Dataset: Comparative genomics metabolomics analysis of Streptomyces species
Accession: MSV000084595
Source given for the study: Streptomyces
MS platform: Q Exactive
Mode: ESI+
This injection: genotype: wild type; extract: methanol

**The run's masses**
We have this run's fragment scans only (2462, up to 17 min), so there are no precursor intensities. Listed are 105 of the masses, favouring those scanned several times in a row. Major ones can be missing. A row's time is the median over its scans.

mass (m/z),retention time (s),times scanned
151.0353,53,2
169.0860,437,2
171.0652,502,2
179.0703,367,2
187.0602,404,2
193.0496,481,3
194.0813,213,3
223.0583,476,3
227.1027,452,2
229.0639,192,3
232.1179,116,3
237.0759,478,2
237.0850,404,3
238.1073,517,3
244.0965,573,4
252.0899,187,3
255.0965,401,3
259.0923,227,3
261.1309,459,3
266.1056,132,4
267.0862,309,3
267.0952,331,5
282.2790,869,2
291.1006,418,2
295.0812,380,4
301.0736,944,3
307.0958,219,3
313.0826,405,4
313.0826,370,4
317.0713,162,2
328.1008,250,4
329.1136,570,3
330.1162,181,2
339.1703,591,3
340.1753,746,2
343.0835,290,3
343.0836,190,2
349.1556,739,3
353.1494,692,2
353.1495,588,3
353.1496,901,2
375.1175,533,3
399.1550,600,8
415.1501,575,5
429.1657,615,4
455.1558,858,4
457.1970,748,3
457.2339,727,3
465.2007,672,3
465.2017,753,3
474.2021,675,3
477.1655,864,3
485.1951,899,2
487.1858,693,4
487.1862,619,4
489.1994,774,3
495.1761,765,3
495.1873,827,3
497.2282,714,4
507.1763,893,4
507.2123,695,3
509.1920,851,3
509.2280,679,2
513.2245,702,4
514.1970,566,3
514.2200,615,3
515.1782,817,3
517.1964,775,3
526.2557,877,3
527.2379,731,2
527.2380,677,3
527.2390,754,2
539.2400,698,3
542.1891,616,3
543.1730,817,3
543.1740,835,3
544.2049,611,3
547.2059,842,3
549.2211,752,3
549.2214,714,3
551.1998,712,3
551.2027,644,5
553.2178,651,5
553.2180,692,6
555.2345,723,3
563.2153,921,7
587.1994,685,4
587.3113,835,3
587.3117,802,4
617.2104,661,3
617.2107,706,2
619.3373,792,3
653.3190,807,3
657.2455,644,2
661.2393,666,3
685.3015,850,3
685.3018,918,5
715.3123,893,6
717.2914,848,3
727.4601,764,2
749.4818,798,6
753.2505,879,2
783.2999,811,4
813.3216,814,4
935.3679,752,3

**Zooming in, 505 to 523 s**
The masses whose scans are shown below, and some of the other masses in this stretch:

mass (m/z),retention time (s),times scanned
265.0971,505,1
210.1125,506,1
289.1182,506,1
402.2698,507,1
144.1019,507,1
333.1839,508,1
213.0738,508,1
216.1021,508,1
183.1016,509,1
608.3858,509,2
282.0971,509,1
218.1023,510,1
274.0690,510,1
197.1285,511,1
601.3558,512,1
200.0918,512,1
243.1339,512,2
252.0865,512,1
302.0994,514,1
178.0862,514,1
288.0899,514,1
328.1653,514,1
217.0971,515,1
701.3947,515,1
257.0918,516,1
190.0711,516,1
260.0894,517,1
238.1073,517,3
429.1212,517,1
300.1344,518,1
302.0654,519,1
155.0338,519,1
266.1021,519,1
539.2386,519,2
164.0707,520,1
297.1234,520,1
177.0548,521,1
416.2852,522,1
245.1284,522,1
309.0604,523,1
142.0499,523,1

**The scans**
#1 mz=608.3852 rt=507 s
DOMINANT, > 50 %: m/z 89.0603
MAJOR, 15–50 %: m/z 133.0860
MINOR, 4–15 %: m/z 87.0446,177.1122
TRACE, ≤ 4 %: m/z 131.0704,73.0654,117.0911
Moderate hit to HO-PEG13-OH, OCCOCCOCCOCCOCCOCCOCCOCCOCCOCCOCCOCCOCCO; C26H54O14 as [M+NH4]+. The formula is firmer than the structure.
Fragment ions: m/z 73.0654 C4H9O+; m/z 87.0446 C4H7O2+; m/z 89.0603 C4H9O2+; m/z 117.0911 C6H13O2+; m/z 133.0860 C6H13O3+; m/z 177.1122 C8H17O4+

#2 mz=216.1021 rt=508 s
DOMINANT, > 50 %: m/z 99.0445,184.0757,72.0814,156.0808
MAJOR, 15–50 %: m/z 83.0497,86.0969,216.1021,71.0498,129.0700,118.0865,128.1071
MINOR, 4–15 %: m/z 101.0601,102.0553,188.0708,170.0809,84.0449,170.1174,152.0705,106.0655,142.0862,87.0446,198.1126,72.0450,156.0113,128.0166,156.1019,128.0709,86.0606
The ion is best explained as C13H14NO2+.
Fragment ions: m/z 71.0498 C4H7O+; m/z 72.0450 C3H6NO+; m/z 83.0497 C5H7O+; m/z 84.0449 C4H6NO+; m/z 86.0606 C4H8NO+; m/z 87.0446 C4H7O2+; m/z 99.0445 C5H7O2+; m/z 101.0601 C5H9O2+; m/z 102.0553 C4H8NO2+; m/z 106.0655 C7H8N+; m/z 128.0709 C6H10NO2+ (C7H4 lost); m/z 129.0700 C10H9+ (C3H5NO2 lost); m/z 152.0705 C8H10NO2+ (C5H4 lost); m/z 156.0808 C11H10N+ (C2H4O2 lost); m/z 184.0757 C12H10NO+ (CH4O lost); m/z 188.0708 C11H10NO2+ (C2H4 lost); m/z 216.1021 C13H14NO2+ (precursor)

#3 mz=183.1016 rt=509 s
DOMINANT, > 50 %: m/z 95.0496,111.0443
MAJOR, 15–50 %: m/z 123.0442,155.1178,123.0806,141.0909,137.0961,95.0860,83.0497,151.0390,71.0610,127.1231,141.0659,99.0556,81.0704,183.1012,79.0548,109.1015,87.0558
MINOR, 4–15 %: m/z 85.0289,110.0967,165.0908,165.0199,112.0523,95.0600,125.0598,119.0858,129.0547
Ion C10H15O3+, likely [M+H]+ of C10H14O3; structure open. (p = 0.83).
Fragment ions: m/z 79.0548 C6H7+; m/z 81.0704 C6H9+; m/z 83.0497 C5H7O+; m/z 85.0289 C4H5O2+ (C6H10O lost); m/z 95.0496 C6H7O+ (C4H8O2 lost); m/z 95.0860 C7H11+ (C3H4O3 lost); m/z 109.1015 C8H13+ (C2H2O3 lost); m/z 111.0443 C6H7O2+ (C4H8O lost); m/z 119.0858 C9H11+ (CH2O2 + H2O lost); m/z 123.0442 C7H7O2+ (C3H8O lost); m/z 123.0806 C8H11O+ (C2H4O2 lost); m/z 125.0598 C7H9O2+ (C3H6O lost); m/z 129.0547 C6H9O3+ (C4H6 lost); m/z 137.0961 C9H13O+ (CH2O2 lost); m/z 141.0909 C8H13O2+ (C2H2O lost); m/z 165.0908 C10H13O2+ (H2O lost); m/z 183.1012 C10H15O3+ (precursor)

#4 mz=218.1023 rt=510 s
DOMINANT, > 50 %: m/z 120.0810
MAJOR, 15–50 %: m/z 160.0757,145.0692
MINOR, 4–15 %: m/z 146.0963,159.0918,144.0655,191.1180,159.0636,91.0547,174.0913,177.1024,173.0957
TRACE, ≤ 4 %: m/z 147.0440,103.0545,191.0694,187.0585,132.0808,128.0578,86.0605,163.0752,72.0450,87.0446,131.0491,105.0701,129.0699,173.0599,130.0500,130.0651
Best ion formula, uncertain: C9H16NO5+. (p = 0.60).
Fragment ions: m/z 91.0547 C7H7+; m/z 120.0810 C8H10N+; m/z 144.0655 C6H10NO3+ (C3H6O2 lost)

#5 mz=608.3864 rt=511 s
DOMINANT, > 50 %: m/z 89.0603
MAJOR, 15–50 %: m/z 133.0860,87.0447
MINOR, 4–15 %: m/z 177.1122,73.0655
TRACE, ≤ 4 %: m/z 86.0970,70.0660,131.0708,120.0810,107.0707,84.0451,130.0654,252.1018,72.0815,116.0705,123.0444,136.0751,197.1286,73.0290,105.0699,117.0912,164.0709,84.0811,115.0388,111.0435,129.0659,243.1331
Level 3: C26H54O14 | [M+NH4]+ | HO-PEG13-OH or isomer | O(CCOCCOCCO)CCOCCOCCOCCOCCOCCOCCOCCOCCOCCO.
Fragment ions: m/z 73.0655 C4H9O+; m/z 87.0447 C4H7O2+; m/z 89.0603 C4H9O2+; m/z 117.0912 C6H13O2+; m/z 133.0860 C6H13O3+; m/z 177.1122 C8H17O4+

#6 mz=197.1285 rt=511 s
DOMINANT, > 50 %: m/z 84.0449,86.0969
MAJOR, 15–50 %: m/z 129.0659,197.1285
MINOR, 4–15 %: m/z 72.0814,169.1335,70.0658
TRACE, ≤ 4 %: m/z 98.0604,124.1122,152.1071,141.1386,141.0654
Ion formula C10H17N2O2+; adduct and structure open. (p = 0.93). Likely class: Carboxylic acids and derivatives.
Fragment ions: m/z 70.0658 C4H8N+; m/z 72.0814 C4H10N+; m/z 84.0449 C4H6NO+; m/z 86.0969 C5H12N+; m/z 129.0659 C5H9N2O2+ (C5H8 lost); m/z 169.1335 C9H17N2O+ (CO lost); m/z 197.1285 C10H17N2O2+ (precursor)

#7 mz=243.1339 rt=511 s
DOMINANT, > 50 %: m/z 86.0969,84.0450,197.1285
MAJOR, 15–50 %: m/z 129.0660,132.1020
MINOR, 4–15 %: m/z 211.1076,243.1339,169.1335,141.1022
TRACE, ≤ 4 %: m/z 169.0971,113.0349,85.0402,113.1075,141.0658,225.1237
Ion C11H19N2O4+, likely [M+H]+ of C11H18N2O4; structure open. (p = 0.83). Likely class: Carboxylic acids and derivatives.
Fragment ions: m/z 84.0450 C4H6NO+; m/z 86.0969 C5H12N+; m/z 129.0660 C5H9N2O2+; m/z 132.1020 C6H14NO2+; m/z 141.1022 C7H13N2O+; m/z 169.1335 C9H17N2O+ (C2H2O3 lost); m/z 197.1285 C10H17N2O2+ (CH2O2 lost); m/z 211.1076 C10H15N2O3+ (CH4O lost); m/z 243.1339 C11H19N2O4+ (precursor)
Possible structures for C11H18N2O4 [M+H]+ (probability): 0.04 3-(5-butan-2-yl-3,6-dioxopiperazin-2-yl)propanoic acid, CCC(C)C1NC(=O)C(CCC(=O)O)NC1=O; 0.04 PyroglutamylIsoleucine, CCC(C)C(NC(=O)C1CCC(=O)N1)C(=O)O; 0.04 Pyroglutamylleucine, CC(C)CC(NC(=O)C1CCC(=O)N1)C(=O)O; 0.88 not listed

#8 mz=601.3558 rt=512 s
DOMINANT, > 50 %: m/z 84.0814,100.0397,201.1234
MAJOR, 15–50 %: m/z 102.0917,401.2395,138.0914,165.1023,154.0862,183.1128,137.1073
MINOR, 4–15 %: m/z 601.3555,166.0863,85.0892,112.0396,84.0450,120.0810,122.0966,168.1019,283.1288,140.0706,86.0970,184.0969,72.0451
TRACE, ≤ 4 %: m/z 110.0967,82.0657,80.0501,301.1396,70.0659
Putatively deferrioxamine E (C27H48N6O9, [M+H]+): C1CCCN(O)C(=O)CCC(=O)NCCCCCN(O)C(=O)CCC(=O)NCCCCCN(O)C(=O)CCC(=O)NC1.
Fragment ions: m/z 70.0659 C4H8N+; m/z 72.0451 C3H6NO+; m/z 80.0501 C5H6N+; m/z 82.0657 C5H8N+; m/z 84.0450 C4H6NO+; m/z 84.0814 C5H10N+; m/z 86.0970 C5H12N+; m/z 100.0397 C4H6NO2+; m/z 102.0917 C5H12NO+; m/z 110.0967 C7H12N+; m/z 112.0396 C5H6NO2+; m/z 120.0810 C8H10N+; m/z 122.0966 C8H12N+; m/z 137.1073 C8H13N2+; m/z 138.0914 C8H12NO+; m/z 140.0706 C7H10NO2+; m/z 154.0862 C8H12NO2+; m/z 165.1023 C9H13N2O+; m/z 166.0863 C9H12NO2+; m/z 168.1019 C9H14NO2+; m/z 183.1128 C9H15N2O2+; m/z 184.0969 C9H14NO3+; m/z 201.1234 C9H17N2O3+; m/z 283.1288 C13H19N2O5+; m/z 301.1396 C13H21N2O6+; m/z 401.2395 C18H33N4O6+; m/z 601.3555 C27H49N6O9+ (precursor)

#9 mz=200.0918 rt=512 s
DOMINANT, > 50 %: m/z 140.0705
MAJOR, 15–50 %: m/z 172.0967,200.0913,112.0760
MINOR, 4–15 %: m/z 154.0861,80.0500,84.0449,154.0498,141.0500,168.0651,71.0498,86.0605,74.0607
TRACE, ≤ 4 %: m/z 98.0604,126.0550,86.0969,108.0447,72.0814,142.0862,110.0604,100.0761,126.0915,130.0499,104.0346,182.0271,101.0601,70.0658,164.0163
Ion formula C9H14NO4+; adduct and structure open. (p = 1.00). Likely class: Carboxylic acids and derivatives.
Fragment ions: m/z 71.0498 C4H7O+; m/z 74.0607 C3H8NO+; m/z 80.0500 C5H6N+; m/z 84.0449 C4H6NO+; m/z 86.0605 C4H8NO+; m/z 112.0760 C6H10NO+ (C3H4O3 lost); m/z 140.0705 C7H10NO2+ (C2H4O2 lost); m/z 154.0498 C7H8NO3+ (C2H6O lost); m/z 154.0861 C8H12NO2+ (CH2O2 lost); m/z 168.0651 C8H10NO3+ (CH4O lost); m/z 172.0967 C8H14NO3+ (CO lost); m/z 200.0913 C9H14NO4+ (precursor)

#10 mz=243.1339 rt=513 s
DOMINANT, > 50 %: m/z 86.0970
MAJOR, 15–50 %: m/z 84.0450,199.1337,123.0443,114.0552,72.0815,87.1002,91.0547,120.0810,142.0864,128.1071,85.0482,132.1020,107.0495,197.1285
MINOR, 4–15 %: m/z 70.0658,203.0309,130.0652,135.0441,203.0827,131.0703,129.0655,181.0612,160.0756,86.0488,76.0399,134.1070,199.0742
Ion C11H19N2O4+, likely [M+H]+ of C11H18N2O4; structure open. (p = 0.90).
Fragment ions: m/z 70.0658 C4H8N+; m/z 72.0815 C4H10N+; m/z 76.0399 C2H6NO2+; m/z 84.0450 C4H6NO+; m/z 86.0970 C5H12N+; m/z 91.0547 C7H7+; m/z 107.0495 C7H7O+; m/z 114.0552 C5H8NO2+; m/z 120.0810 C8H10N+; m/z 123.0443 C7H7O2+; m/z 128.1071 C7H14NO+; m/z 129.0655 C5H9N2O2+; m/z 130.0652 C9H8N+; m/z 131.0703 C6H11O3+; m/z 132.1020 C6H14NO2+; m/z 135.0441 C8H7O2+; m/z 142.0864 C7H12NO2+; m/z 160.0756 C10H10NO+; m/z 181.0612 C8H9N2O3+; m/z 197.1285 C10H17N2O2+ (CH2O2 lost)

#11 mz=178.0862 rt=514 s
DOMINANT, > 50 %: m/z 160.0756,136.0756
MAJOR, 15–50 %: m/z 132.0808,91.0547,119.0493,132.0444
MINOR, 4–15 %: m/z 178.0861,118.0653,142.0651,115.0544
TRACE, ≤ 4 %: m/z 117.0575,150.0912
Ion formula C10H12NO2+; adduct and structure open. (p = 1.00).
Fragment ions: m/z 91.0547 C7H7+ (C3H5NO2 lost); m/z 115.0544 C9H7+ (CH5NO2 lost); m/z 118.0653 C8H8N+ (C2H4O2 lost); m/z 119.0493 C8H7O+ (C2H5NO lost); m/z 132.0444 C8H6NO+ (C2H6O lost); m/z 132.0808 C9H10N+ (CH2O2 lost); m/z 136.0756 C8H10NO+ (C2H2O lost); m/z 142.0651 C10H8N+ (2 H2O lost); m/z 160.0756 C10H10NO+ (H2O lost); m/z 178.0861 C10H12NO2+ (precursor)

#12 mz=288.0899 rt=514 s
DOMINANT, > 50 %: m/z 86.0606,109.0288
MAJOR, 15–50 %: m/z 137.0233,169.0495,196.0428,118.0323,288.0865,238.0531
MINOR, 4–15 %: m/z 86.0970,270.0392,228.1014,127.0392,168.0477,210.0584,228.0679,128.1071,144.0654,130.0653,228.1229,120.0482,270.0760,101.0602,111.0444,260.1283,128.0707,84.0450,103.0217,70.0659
Ion formula C12H18NO5S+; adduct and structure open. (p = 0.91).
Fragment ions: m/z 70.0659 C4H8N+; m/z 84.0450 C4H6NO+; m/z 86.0606 C4H8NO+; m/z 86.0970 C5H12N+; m/z 101.0602 C5H9O2+; m/z 103.0217 C4H7OS+; m/z 109.0288 C6H5O2+; m/z 111.0444 C6H7O2+; m/z 118.0323 C4H8NOS+; m/z 120.0482 C4H10NOS+; m/z 127.0392 C6H7O3+; m/z 128.0707 C6H10NO2+; m/z 128.1071 C7H14NO+; m/z 130.0653 C9H8N+; m/z 137.0233 C7H5O3+; m/z 144.0654 C6H10NO3+; m/z 168.0477 C8H10NOS+; m/z 169.0495 C8H9O4+; m/z 196.0428 C9H10NO2S+ (C3H8O3 lost); m/z 210.0584 C10H12NO2S+ (C2H6O3 lost); m/z 228.1229 C11H18NO4+ (COS lost); m/z 238.0531 C11H12NO3S+

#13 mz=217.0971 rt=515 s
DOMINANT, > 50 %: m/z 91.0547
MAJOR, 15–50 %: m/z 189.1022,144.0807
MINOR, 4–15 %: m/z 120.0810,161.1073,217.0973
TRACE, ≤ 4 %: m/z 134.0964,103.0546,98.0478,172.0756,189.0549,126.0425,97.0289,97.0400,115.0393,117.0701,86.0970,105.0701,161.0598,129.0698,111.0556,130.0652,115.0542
Ion formula C12H13N2O2+; adduct and structure open. (p = 1.00).
Fragment ions: m/z 91.0547 C7H7+; m/z 120.0810 C8H10N+ (C4H3NO2 lost); m/z 144.0807 C10H10N+ (C2H3NO2 lost); m/z 161.1073 C10H13N2+ (C2O2 lost); m/z 189.1022 C11H13N2O+ (CO lost); m/z 217.0973 C12H13N2O2+ (precursor)

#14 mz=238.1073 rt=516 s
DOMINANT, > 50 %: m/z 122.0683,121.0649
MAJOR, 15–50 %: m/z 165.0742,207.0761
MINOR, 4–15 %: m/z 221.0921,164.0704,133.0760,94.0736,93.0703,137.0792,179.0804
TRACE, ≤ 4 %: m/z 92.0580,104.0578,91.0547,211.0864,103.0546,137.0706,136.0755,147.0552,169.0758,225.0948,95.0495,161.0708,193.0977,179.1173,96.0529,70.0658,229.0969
Best ion formula, uncertain: C12H16NO4+. Much of the strong signal is not assigned to this ion.

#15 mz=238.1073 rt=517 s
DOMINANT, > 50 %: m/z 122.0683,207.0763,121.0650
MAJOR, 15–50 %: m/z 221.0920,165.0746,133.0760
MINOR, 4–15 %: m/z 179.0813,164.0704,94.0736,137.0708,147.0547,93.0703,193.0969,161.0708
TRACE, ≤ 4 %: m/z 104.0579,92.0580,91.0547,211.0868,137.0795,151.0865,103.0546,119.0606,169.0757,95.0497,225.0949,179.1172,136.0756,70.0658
Best ion formula, uncertain: C12H16NO4+. Much of the strong signal is not assigned to this ion.

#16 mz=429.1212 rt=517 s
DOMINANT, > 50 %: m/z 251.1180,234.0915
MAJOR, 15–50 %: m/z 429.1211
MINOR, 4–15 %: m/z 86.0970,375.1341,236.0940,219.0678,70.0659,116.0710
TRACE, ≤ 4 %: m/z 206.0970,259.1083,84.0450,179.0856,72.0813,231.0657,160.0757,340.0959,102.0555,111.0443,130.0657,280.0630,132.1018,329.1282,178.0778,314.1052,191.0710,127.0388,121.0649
Candidate ion formulas, none certain: C22H22ClN2O5+, score 0.54. The first would be C22H21ClN2O5 as [M+H]+. Assuming C22H22ClN2O5+: fragments: 375.1341 C22H19N2O4+, 251.1180 C16H15N2O+, 234.0915 C16H12NO+, 116.0710 C5H10NO2+, 86.0970 C5H12N+, 70.0659 C4H8N+.

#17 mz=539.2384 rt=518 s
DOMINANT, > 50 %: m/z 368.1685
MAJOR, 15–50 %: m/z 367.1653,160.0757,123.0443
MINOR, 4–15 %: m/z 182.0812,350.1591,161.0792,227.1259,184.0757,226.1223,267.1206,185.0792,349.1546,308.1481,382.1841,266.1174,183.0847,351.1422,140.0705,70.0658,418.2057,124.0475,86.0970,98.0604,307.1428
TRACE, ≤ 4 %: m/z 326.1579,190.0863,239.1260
Small ions: 160.0757 C10H10NO+, 140.0705 C7H10NO2+, 123.0443 C7H7O2+.

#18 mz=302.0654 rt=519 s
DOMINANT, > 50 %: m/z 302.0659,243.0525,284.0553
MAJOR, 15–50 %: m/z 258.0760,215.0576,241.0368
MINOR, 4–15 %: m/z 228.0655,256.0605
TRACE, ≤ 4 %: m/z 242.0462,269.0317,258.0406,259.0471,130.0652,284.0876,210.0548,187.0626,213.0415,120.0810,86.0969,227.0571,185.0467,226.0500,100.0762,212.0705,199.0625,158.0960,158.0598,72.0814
Ion C15H12NO6+, likely [M+H]+ of C15H11NO6; structure open. (p = 0.97).
Fragment ions: m/z 215.0576 C12H9NO3+•; m/z 228.0655 C13H10NO3+ (C2H2O3 lost); m/z 241.0368 C13H7NO4+•; m/z 243.0525 C13H9NO4+•; m/z 256.0605 C14H10NO4+ (CH2O2 lost); m/z 258.0760 C14H12NO4+ (CO2 lost); m/z 284.0553 C15H10NO5+ (H2O lost); m/z 302.0659 C15H12NO6+ (precursor)
Possible structures for C15H11NO6 [M+H]+ (probability): 0.25 COc1c(O)cc2oc3cc(C)ncc3c(=O)c2c1C(=O)O; 0.75 not listed

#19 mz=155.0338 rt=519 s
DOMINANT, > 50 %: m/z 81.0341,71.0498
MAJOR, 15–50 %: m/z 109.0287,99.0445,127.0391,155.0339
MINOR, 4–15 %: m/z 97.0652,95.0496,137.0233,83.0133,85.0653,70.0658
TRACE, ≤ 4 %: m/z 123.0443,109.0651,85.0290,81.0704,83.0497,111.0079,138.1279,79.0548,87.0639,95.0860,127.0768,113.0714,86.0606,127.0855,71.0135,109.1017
[M+H]+, C7H6O4, O=C1C=C2C(=CCOC2O)O1, patulin [level 2]. Class: Pyrans.
Fragment ions: m/z 71.0135 C3H3O2+ (C4H4O2 lost); m/z 71.0498 C4H7O+ (C3O3 lost); m/z 81.0341 C5H5O+ (C2H2O3 lost); m/z 83.0133 C4H3O2+ (C3H4O2 lost); m/z 83.0497 C5H7O+ (C2O3 lost); m/z 85.0290 C4H5O2+ (C3H2O2 lost); m/z 99.0445 C5H7O2+ (C2O2 lost); m/z 109.0287 C6H5O2+ (CH2O2 lost); m/z 111.0079 C5H3O3+ (C2H4O lost); m/z 127.0391 C6H7O3+ (CO lost); m/z 137.0233 C7H5O3+ (H2O lost); m/z 155.0339 C7H7O4+ (precursor)

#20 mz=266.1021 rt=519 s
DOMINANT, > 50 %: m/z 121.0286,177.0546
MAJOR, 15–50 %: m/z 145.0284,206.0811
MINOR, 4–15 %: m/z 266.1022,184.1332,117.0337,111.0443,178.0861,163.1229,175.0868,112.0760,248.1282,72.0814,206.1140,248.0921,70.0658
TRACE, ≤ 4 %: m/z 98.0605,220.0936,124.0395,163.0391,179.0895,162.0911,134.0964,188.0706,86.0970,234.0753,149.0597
Ion C13H16NO5+, likely [M+H]+ of C13H15NO5; structure open. (p = 0.92).
Fragment ions: m/z 70.0658 C4H8N+; m/z 72.0814 C4H10N+; m/z 111.0443 C6H7O2+; m/z 112.0760 C6H10NO+; m/z 117.0337 C8H5O+; m/z 121.0286 C7H5O2+; m/z 145.0284 C9H5O2+; m/z 177.0546 C10H9O3+ (C3H7NO2 lost); m/z 178.0861 C10H12NO2+ (C3H4O3 lost); m/z 206.0811 C11H12NO3+ (C2H4O2 lost); m/z 248.0921 C13H14NO4+ (H2O lost); m/z 266.1022 C13H16NO5+ (precursor)

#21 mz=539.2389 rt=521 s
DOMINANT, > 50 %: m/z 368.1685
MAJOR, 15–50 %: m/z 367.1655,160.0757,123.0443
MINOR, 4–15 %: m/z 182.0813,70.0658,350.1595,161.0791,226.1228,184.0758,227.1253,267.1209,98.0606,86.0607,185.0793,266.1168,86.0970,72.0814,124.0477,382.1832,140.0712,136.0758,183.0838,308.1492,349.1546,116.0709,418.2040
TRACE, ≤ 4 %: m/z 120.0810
Small ions: 160.0757 C10H10NO+, 140.0712 C7H10NO2+, 136.0758 C8H10NO+, 123.0443 C7H7O2+, 98.0606 C5H8NO+, 86.0970 C5H12N+, 86.0607 C4H8NO+, 72.0814 C4H10N+.

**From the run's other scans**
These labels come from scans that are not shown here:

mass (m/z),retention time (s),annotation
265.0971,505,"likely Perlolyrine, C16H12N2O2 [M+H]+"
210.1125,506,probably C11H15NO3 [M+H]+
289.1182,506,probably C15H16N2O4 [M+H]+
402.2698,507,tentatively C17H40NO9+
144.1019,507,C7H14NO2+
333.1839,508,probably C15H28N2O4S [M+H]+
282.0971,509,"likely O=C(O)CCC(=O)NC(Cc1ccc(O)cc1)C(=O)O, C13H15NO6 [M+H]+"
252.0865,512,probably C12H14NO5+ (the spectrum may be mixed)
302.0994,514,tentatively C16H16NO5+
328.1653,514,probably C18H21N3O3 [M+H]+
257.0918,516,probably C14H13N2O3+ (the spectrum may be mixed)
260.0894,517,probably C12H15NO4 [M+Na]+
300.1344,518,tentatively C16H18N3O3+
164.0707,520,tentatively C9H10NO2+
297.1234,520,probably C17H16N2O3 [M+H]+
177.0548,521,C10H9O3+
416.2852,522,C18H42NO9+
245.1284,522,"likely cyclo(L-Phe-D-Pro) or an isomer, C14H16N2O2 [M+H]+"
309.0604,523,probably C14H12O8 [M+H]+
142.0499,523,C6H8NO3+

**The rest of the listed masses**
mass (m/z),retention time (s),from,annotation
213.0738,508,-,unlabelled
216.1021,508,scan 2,C13H14NO2+
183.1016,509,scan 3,probably C10H14O3 [M+H]+
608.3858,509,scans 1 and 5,"tentatively HO-PEG13-OH or an isomer, C26H54O14 [M+NH4]+, usually a lab contaminant"
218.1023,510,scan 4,tentatively C9H16NO5+
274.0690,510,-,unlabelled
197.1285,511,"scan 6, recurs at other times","C10H17N2O2+ (perhaps background, or a peak's tail)"
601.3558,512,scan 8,"putatively deferrioxamine E, C27H48N6O9 [M+H]+"
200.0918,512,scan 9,C9H14NO4+
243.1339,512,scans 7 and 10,probably C11H18N2O4 [M+H]+
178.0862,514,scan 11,C10H12NO2+
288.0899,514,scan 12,C12H18NO5S+
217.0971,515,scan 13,C12H13N2O2+
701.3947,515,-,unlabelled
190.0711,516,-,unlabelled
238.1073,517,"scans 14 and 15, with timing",probably [M+H]+ of the molecule that gives 260.0894 (C12H15NO4)
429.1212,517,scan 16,unlabelled
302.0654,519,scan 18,probably C15H11NO6 [M+H]+
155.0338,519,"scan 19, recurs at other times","putatively patulin, C7H6O4 [M+H]+ (perhaps background, or a peak's tail)"
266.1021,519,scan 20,probably C13H15NO5 [M+H]+
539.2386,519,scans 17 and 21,unlabelled

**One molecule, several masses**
- At 517 s, 2 masses probably come from one molecule, C12H15NO4: 260.0894 [M+Na]+ and 238.1073 [M+H]+.